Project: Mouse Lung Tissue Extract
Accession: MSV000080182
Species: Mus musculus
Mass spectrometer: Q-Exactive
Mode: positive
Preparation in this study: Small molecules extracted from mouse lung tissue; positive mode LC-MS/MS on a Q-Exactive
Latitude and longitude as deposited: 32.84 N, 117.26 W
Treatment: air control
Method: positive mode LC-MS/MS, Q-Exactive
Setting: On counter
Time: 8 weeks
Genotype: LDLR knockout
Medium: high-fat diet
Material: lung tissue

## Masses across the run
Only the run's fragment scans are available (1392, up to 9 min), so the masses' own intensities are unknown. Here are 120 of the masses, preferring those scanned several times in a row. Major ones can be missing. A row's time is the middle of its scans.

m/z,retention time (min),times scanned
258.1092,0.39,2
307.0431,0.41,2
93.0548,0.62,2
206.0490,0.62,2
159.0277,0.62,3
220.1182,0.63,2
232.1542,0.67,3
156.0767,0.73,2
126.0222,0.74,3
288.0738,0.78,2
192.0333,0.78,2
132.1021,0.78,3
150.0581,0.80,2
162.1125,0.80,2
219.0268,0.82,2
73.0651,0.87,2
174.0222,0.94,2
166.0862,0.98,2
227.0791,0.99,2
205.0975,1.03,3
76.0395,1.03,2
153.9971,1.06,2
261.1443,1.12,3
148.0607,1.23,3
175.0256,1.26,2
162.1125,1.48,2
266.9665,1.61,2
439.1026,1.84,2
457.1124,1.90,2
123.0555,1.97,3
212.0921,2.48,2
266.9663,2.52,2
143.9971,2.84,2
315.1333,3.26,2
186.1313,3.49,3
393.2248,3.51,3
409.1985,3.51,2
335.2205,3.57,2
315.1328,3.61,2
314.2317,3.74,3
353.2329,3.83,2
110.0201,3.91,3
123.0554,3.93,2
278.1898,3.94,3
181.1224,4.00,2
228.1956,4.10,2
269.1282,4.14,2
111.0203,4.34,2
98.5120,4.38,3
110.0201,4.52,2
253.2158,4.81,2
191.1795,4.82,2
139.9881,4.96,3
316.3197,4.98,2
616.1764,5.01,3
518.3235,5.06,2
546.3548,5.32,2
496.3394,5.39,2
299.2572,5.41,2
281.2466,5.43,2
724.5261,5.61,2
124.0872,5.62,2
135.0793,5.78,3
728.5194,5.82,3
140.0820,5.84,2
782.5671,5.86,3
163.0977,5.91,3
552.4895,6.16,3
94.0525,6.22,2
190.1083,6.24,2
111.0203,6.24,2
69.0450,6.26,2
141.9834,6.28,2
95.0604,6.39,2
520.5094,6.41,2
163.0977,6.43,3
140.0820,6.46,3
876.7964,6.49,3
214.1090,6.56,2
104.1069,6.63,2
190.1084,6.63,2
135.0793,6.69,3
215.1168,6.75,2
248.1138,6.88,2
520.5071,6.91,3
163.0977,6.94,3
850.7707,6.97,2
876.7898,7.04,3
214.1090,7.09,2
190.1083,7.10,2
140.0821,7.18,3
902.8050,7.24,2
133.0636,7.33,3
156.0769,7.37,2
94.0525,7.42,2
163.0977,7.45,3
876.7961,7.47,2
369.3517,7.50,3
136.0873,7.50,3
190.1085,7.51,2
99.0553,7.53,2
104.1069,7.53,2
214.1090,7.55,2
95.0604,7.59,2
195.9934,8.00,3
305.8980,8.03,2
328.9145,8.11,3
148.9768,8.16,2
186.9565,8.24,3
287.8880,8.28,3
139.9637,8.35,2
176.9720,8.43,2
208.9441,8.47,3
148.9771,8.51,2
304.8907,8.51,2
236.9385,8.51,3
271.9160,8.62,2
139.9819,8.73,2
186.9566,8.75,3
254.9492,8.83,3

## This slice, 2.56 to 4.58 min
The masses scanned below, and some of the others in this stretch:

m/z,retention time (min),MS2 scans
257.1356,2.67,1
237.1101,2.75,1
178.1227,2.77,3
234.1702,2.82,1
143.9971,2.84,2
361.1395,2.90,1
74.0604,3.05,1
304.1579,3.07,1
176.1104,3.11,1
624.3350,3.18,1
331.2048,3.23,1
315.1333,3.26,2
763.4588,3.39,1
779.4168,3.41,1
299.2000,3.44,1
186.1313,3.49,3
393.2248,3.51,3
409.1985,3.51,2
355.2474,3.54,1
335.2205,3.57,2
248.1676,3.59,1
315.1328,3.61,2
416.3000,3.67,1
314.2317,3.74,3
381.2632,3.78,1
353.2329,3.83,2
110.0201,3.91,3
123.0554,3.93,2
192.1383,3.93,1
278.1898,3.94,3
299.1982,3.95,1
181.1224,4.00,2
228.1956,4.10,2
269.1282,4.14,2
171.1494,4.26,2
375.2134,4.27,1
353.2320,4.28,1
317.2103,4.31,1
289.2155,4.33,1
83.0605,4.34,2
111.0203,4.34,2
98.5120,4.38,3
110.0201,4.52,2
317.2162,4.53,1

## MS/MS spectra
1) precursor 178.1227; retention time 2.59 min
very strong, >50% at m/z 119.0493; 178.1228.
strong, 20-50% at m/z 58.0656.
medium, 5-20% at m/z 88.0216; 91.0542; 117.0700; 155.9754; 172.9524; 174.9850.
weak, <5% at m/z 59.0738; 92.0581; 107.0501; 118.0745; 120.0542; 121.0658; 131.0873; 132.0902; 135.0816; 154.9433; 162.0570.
Composition C11H16NO+; not identified further. A better scan would help confirm this. Estimated probability 0.97.
Peak assignments:
  178.1228 = C11H16NO+ (precursor)
  121.0658 = C8H9O+
  119.0493 = C8H7O+
  117.0700 = C9H9+
  91.0542 = C7H7+
  58.0656 = C3H8N+
Ranked candidates for C11H16NO [M]+:
  (2-formylphenyl)methyl-trimethylazanium, C[N+](C)(C)Cc1ccccc1C=O 0.25
  (3-formylphenyl)methyl-trimethylazanium, C[N+](C)(C)Cc1cccc(C=O)c1 0.20
  trimethyl(phenacyl)azanium, C[N+](C)(C)CC(=O)c1ccccc1 0.09
  none of these 0.46

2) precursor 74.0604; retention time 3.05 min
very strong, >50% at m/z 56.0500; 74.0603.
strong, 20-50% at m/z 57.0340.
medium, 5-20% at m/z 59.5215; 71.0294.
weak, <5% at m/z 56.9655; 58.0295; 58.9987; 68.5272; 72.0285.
Ion C3H8NO+, likely [M+H]+ of C3H7NO; structure open. Estimated probability 0.98.
Peak assignments:
  74.0603 = C3H8NO+ (precursor)
  57.0340 = C3H5O+
  56.0500 = C3H6N+
Ranked candidates for C3H7NO [M+H]+:
  Aminoacetone, CC(=O)CN 0.26
  Propanamide, CCC(N)=O 0.04
  3-Aminopropanal, NCCC=O 0.03
  none of these 0.67

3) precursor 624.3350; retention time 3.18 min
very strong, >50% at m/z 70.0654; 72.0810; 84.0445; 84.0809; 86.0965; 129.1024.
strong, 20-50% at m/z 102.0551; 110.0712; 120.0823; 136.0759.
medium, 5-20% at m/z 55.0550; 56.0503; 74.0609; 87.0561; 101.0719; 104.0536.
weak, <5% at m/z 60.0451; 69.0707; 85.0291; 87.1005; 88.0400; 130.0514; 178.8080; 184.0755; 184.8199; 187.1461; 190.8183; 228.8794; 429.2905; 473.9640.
Ion formula probably C28H54N3O8S2+. This ion alone may not settle the call. Estimated probability 0.55.
Peak assignments:
  136.0759 = C8H10NO+
  129.1024 = C6H13N2O+
  110.0712 = C5H8N3+
  104.0536 = C4H10NS+
  102.0551 = C4H8NO2+
  101.0719 = C4H9N2O+
  88.0400 = C3H6NO2+
  87.0561 = C3H7N2O+
  86.0965 = C5H12N+
  84.0809 = C5H10N+
  84.0445 = C4H6NO+
  74.0609 = C3H8NO+
  72.0810 = C4H10N+
  70.0654 = C4H8N+
  56.0503 = C3H6N+
  55.0550 = C4H7+

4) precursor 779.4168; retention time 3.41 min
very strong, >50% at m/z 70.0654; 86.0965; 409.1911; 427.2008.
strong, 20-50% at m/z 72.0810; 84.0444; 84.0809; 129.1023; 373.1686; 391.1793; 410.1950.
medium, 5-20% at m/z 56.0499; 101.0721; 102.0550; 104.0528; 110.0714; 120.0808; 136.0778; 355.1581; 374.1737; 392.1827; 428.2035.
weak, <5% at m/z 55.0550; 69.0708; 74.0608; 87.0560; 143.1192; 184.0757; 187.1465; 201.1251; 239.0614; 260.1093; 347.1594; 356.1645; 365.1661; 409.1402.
Fragments with one fitting formula: 120.0808 C8H10N+, 102.0550 C4H8NO2+, 101.0721 C4H9N2O+, 86.0965 C5H12N+, 84.0809 C5H10N+, 84.0444 C4H6NO+, 72.0810 C4H10N+, 70.0654 C4H8N+, 56.0499 C3H6N+. Commonly read as 84.0809 (lysine or pipecolate immonium), 84.0444 (glutamate or glutamine fragment), 70.0654 (proline immonium), though other structures fit.

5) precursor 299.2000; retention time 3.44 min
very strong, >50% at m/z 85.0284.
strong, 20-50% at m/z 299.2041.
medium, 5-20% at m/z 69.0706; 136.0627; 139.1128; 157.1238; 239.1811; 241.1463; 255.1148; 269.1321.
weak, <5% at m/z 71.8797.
Ion C20H27O2+, likely [M+H]+ of C20H26O2; structure open. Estimated probability 0.70.
Peak assignments:
  299.2041 = C20H27O2+ (precursor)
  239.1811 = C18H23+
  139.1128 = C9H15O+
  85.0284 = C4H5O2+
  69.0706 = C5H9+

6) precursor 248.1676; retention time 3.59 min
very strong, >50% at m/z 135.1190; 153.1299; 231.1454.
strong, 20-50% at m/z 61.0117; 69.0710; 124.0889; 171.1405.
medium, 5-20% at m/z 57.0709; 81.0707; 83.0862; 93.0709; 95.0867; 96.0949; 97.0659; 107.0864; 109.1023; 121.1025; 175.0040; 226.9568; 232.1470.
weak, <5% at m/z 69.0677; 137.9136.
Composition C12H26NO2S+; not identified further. A better scan would help confirm this.

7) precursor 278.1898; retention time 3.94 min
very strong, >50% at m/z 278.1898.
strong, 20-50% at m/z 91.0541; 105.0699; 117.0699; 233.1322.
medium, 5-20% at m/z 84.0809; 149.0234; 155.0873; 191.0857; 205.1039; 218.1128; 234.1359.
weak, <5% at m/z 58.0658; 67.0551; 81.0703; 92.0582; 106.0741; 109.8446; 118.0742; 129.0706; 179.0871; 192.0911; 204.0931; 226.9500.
Composition C20H24N+; not identified further. Estimated probability 1.00. Likely class: Dibenzocycloheptenes.
Peak assignments:
  278.1898 = C20H24N+ (precursor)
  233.1322 = C18H17+
  191.0857 = C15H11+
  129.0706 = C10H9+
  117.0699 = C9H9+
  105.0699 = C8H9+
  91.0541 = C7H7+
  84.0809 = C5H10N+
  81.0703 = C6H9+
  67.0551 = C5H7+
  58.0658 = C3H8N+

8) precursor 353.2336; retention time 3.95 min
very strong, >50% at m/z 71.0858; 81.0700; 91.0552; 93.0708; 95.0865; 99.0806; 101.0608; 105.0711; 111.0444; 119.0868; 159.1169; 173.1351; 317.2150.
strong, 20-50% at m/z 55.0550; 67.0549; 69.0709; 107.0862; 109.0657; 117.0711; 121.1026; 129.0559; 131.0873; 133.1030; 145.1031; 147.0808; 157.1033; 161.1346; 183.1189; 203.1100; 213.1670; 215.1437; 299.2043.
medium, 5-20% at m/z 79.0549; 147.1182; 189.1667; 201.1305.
Composition C20H33O5+; not identified further. Estimated probability 0.99.
Peak assignments:
  159.1169 = C12H15+
  147.0808 = C10H11O+
  117.0711 = C9H9+
  111.0444 = C6H7O2+
  109.0657 = C7H9O+
  107.0862 = C8H11+
  105.0711 = C8H9+
  101.0608 = C5H9O2+
  99.0806 = C6H11O+
  95.0865 = C7H11+
  93.0708 = C7H9+
  91.0552 = C7H7+
  81.0700 = C6H9+
  79.0549 = C6H7+
  71.0858 = C5H11+
  69.0709 = C5H9+
  67.0549 = C5H7+
  55.0550 = C4H7+

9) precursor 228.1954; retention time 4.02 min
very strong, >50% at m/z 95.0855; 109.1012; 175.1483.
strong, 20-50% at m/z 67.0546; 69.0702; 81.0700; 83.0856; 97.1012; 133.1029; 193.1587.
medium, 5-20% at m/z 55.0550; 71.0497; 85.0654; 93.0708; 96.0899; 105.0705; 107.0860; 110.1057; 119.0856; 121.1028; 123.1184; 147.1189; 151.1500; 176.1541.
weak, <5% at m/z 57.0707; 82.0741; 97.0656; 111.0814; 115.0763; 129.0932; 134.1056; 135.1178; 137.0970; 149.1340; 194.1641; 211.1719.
Composition C13H26NO2+; not identified further. Estimated probability 1.00. Likely class: Fatty Acyls.
Peak assignments:
  193.1587 = C13H21O+
  175.1483 = C13H19+
  119.0856 = C9H11+
  111.0814 = C7H11O+
  109.1012 = C8H13+
  107.0860 = C8H11+
  105.0705 = C8H9+
  97.1012 = C7H13+
  97.0656 = C6H9O+
  95.0855 = C7H11+
  93.0708 = C7H9+
  85.0654 = C5H9O+
  83.0856 = C6H11+
  81.0700 = C6H9+
  71.0497 = C4H7O+
  69.0702 = C5H9+
  67.0546 = C5H7+
  57.0707 = C4H9+
  55.0550 = C4H7+

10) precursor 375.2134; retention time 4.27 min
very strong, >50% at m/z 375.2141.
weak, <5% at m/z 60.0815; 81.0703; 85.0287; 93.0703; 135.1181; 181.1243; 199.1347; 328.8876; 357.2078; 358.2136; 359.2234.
Tentatively Prostaglandin H2, CCCCCC(O)C=CC1C2CC(OO2)C1CC=CCCCC(=O)O (C20H32O5, [M+Na]+). Estimated probability 0.65.
Peak assignments:
  375.2141 = C20H32NaO5+ (precursor)
  358.2136 = C20H31NaO4+•
  93.0703 = C7H9+
  85.0287 = C4H5O2+
  81.0703 = C6H9+
Ranked candidates for C20H32O5 [M+Na]+:
  Prostaglandin H2, CCCCCC(O)C=CC1C2CC(OO2)C1CC=CCCCC(=O)O 0.65
  none of these 0.35

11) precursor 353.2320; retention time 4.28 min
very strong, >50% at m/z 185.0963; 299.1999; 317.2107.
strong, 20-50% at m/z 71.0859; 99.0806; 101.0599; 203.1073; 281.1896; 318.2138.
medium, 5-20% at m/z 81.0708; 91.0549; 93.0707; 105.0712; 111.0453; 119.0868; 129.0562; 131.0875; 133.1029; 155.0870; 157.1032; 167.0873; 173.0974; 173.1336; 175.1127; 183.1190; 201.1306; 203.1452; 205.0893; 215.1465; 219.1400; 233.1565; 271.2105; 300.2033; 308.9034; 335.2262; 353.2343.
Elutes with scan 10, and the two masses fit one molecule, C20H32O5, as [M+Na]+ there and [M+H]+ here. So this ion is probably C20H33O5+.
Peak assignments:
  353.2343 = C20H33O5+ (precursor)
  317.2107 = C20H29O3+
  299.1999 = C20H27O2+
  281.1896 = C20H25O+
  185.0963 = C13H13O+
  175.1127 = C12H15O+
  173.1336 = C13H17+
  173.0974 = C12H13O+
  111.0453 = C6H7O2+
  101.0599 = C5H9O2+
  99.0806 = C6H11O+
  93.0707 = C7H9+
  91.0549 = C7H7+
  81.0708 = C6H9+
  71.0859 = C5H11+
Ranked candidates for C20H32O5 [M+H]+:
  Thromboxane A2, CCCCCC(O)C=CC1OC2CC(O2)C1CC=CCCCC(=O)O 0.18
  CCCCCC(O)C1CC(C=CC=CCC=CCCCC(=O)O)OO1 0.03
  none of these 0.79

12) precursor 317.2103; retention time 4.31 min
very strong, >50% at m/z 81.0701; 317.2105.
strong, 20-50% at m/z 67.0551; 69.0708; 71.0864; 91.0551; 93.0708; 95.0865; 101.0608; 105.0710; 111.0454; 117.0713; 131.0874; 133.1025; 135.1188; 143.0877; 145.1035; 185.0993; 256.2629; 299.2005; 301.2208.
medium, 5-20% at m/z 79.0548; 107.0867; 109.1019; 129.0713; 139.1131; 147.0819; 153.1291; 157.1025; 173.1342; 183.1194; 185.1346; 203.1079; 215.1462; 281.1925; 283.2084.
Composition C20H29O3+; not identified further.

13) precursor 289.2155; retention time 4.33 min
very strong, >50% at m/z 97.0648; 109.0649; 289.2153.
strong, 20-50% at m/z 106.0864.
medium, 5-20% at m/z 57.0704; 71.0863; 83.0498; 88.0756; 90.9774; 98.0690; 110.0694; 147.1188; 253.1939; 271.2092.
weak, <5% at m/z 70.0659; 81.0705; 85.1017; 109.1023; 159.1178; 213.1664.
Tentatively Testosterone, CC12CCC(=O)C=C1CCC1C2CCC2(C)C(O)CCC12 (C19H28O2, [M+H]+). Estimated probability 0.53. Likely class: Steroids and steroid derivatives.
Peak assignments:
  289.2153 = C19H29O2+ (precursor)
  253.1939 = C19H25+
  109.0649 = C7H9O+
  97.0648 = C6H9O+
  83.0498 = C5H7O+
  81.0705 = C6H9+
  71.0863 = C5H11+
  57.0704 = C4H9+
Ranked candidates for C19H28O2 [M+H]+:
  Testosterone, CC12CCC(=O)C=C1CCC1C2CCC2(C)C(O)CCC12 0.53
  CC1CC2=CC(=O)CCC2(C)C2CCC3(C)OCCC3C12 0.05
  Benorterone, CC12CCC(=O)C=C1CC1C2CCC2(C)C1CCC2(C)O 0.05
  CC12CCC3C(CC=C4CC(=O)CCC43C)C1CC(O)C2 (in silico) 0.03
  none of these 0.34

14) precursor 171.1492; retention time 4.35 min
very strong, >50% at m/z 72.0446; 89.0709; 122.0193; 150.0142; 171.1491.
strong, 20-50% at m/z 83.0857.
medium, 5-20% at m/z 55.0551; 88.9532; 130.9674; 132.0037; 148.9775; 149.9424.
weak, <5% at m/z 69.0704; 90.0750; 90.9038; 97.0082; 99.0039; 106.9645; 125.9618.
Tentatively 3-Cyclohexyl-1,1-dimethylurea, CN(C)C(=O)NC1CCCCC1 (C9H18N2O, [M+H]+). A better scan would help confirm this. Estimated probability 0.58.
Peak assignments:
  171.1491 = C9H19N2O+ (precursor)
  89.0709 = C3H9N2O+
  83.0857 = C6H11+
  72.0446 = C3H6NO+
  55.0551 = C4H7+
Ranked candidates for C9H18N2O [M+H]+:
  3-Cyclohexyl-1,1-dimethylurea, CN(C)C(=O)NC1CCCCC1 0.58
  none of these 0.42

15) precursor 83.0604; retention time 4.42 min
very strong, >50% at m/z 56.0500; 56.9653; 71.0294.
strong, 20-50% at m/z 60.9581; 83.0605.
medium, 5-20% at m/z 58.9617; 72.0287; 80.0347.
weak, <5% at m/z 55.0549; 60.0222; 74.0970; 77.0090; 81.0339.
Ion formula probably C4H7N2+. A better scan would help confirm this. Some main peaks are unassigned, so the spectrum may be mixed.

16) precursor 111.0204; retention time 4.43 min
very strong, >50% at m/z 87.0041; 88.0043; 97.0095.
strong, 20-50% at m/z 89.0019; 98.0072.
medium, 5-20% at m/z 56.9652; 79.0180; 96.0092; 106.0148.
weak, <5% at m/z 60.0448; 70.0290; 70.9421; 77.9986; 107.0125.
Fragments with one fitting formula: 96.0092 C4H2NO2+.

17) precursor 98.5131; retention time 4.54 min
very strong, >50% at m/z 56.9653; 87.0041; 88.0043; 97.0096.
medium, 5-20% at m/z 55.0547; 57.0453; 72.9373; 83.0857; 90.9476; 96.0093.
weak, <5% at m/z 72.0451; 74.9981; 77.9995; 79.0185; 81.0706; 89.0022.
Unassigned.

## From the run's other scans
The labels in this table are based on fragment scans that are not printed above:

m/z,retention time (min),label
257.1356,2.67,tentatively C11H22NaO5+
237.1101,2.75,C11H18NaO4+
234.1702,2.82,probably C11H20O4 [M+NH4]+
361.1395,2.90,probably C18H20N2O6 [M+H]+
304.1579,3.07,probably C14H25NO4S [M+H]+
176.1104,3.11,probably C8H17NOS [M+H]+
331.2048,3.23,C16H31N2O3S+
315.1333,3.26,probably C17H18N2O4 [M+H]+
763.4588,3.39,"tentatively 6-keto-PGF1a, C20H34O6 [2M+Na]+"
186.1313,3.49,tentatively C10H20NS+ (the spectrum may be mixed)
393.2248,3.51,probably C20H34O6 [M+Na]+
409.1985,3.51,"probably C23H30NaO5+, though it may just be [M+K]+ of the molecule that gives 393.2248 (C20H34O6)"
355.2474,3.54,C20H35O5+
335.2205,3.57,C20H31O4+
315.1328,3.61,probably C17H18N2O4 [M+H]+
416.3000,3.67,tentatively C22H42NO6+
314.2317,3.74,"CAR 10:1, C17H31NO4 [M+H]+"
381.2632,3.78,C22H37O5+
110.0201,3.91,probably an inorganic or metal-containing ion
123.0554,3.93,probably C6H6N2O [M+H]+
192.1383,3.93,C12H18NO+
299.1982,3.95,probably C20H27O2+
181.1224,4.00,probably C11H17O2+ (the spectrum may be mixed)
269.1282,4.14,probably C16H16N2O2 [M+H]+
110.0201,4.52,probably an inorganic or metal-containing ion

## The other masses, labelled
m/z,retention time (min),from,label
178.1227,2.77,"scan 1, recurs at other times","probably C11H16NO+ (perhaps background, or a peak's tail)"
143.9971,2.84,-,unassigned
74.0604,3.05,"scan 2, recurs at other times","probably C3H7NO [M+H]+ (perhaps background, or a peak's tail)"
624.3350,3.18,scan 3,tentatively C28H54N3O8S2+
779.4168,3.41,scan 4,unassigned
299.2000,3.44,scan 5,probably C20H26O2 [M+H]+
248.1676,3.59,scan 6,probably C12H26NO2S+
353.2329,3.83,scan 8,C20H33O5+
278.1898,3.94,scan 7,C20H24N+
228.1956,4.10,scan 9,C13H26NO2+
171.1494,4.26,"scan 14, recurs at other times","tentatively 3-Cyclohexyl-1,1-dimethylurea, C9H18N2O [M+H]+ (perhaps background, or a peak's tail)"
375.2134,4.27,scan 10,"tentatively Prostaglandin H2, C20H32O5 [M+Na]+"
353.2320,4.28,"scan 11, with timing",probably [M+H]+ of the molecule that gives 375.2134 (tentatively Prostaglandin H2)
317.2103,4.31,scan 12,probably C20H29O3+
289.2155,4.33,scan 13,"tentatively Testosterone, C19H28O2 [M+H]+"
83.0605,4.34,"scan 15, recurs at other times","tentatively C4H7N2+ (the spectrum may be mixed) (perhaps background, or a peak's tail)"
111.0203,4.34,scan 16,unassigned
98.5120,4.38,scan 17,unassigned
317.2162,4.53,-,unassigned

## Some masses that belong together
- At 4.27 min, 2 masses probably come from one molecule, tentatively Prostaglandin H2 (C20H32O5): 375.2134 [M+Na]+ and 353.2320 [M+H]+.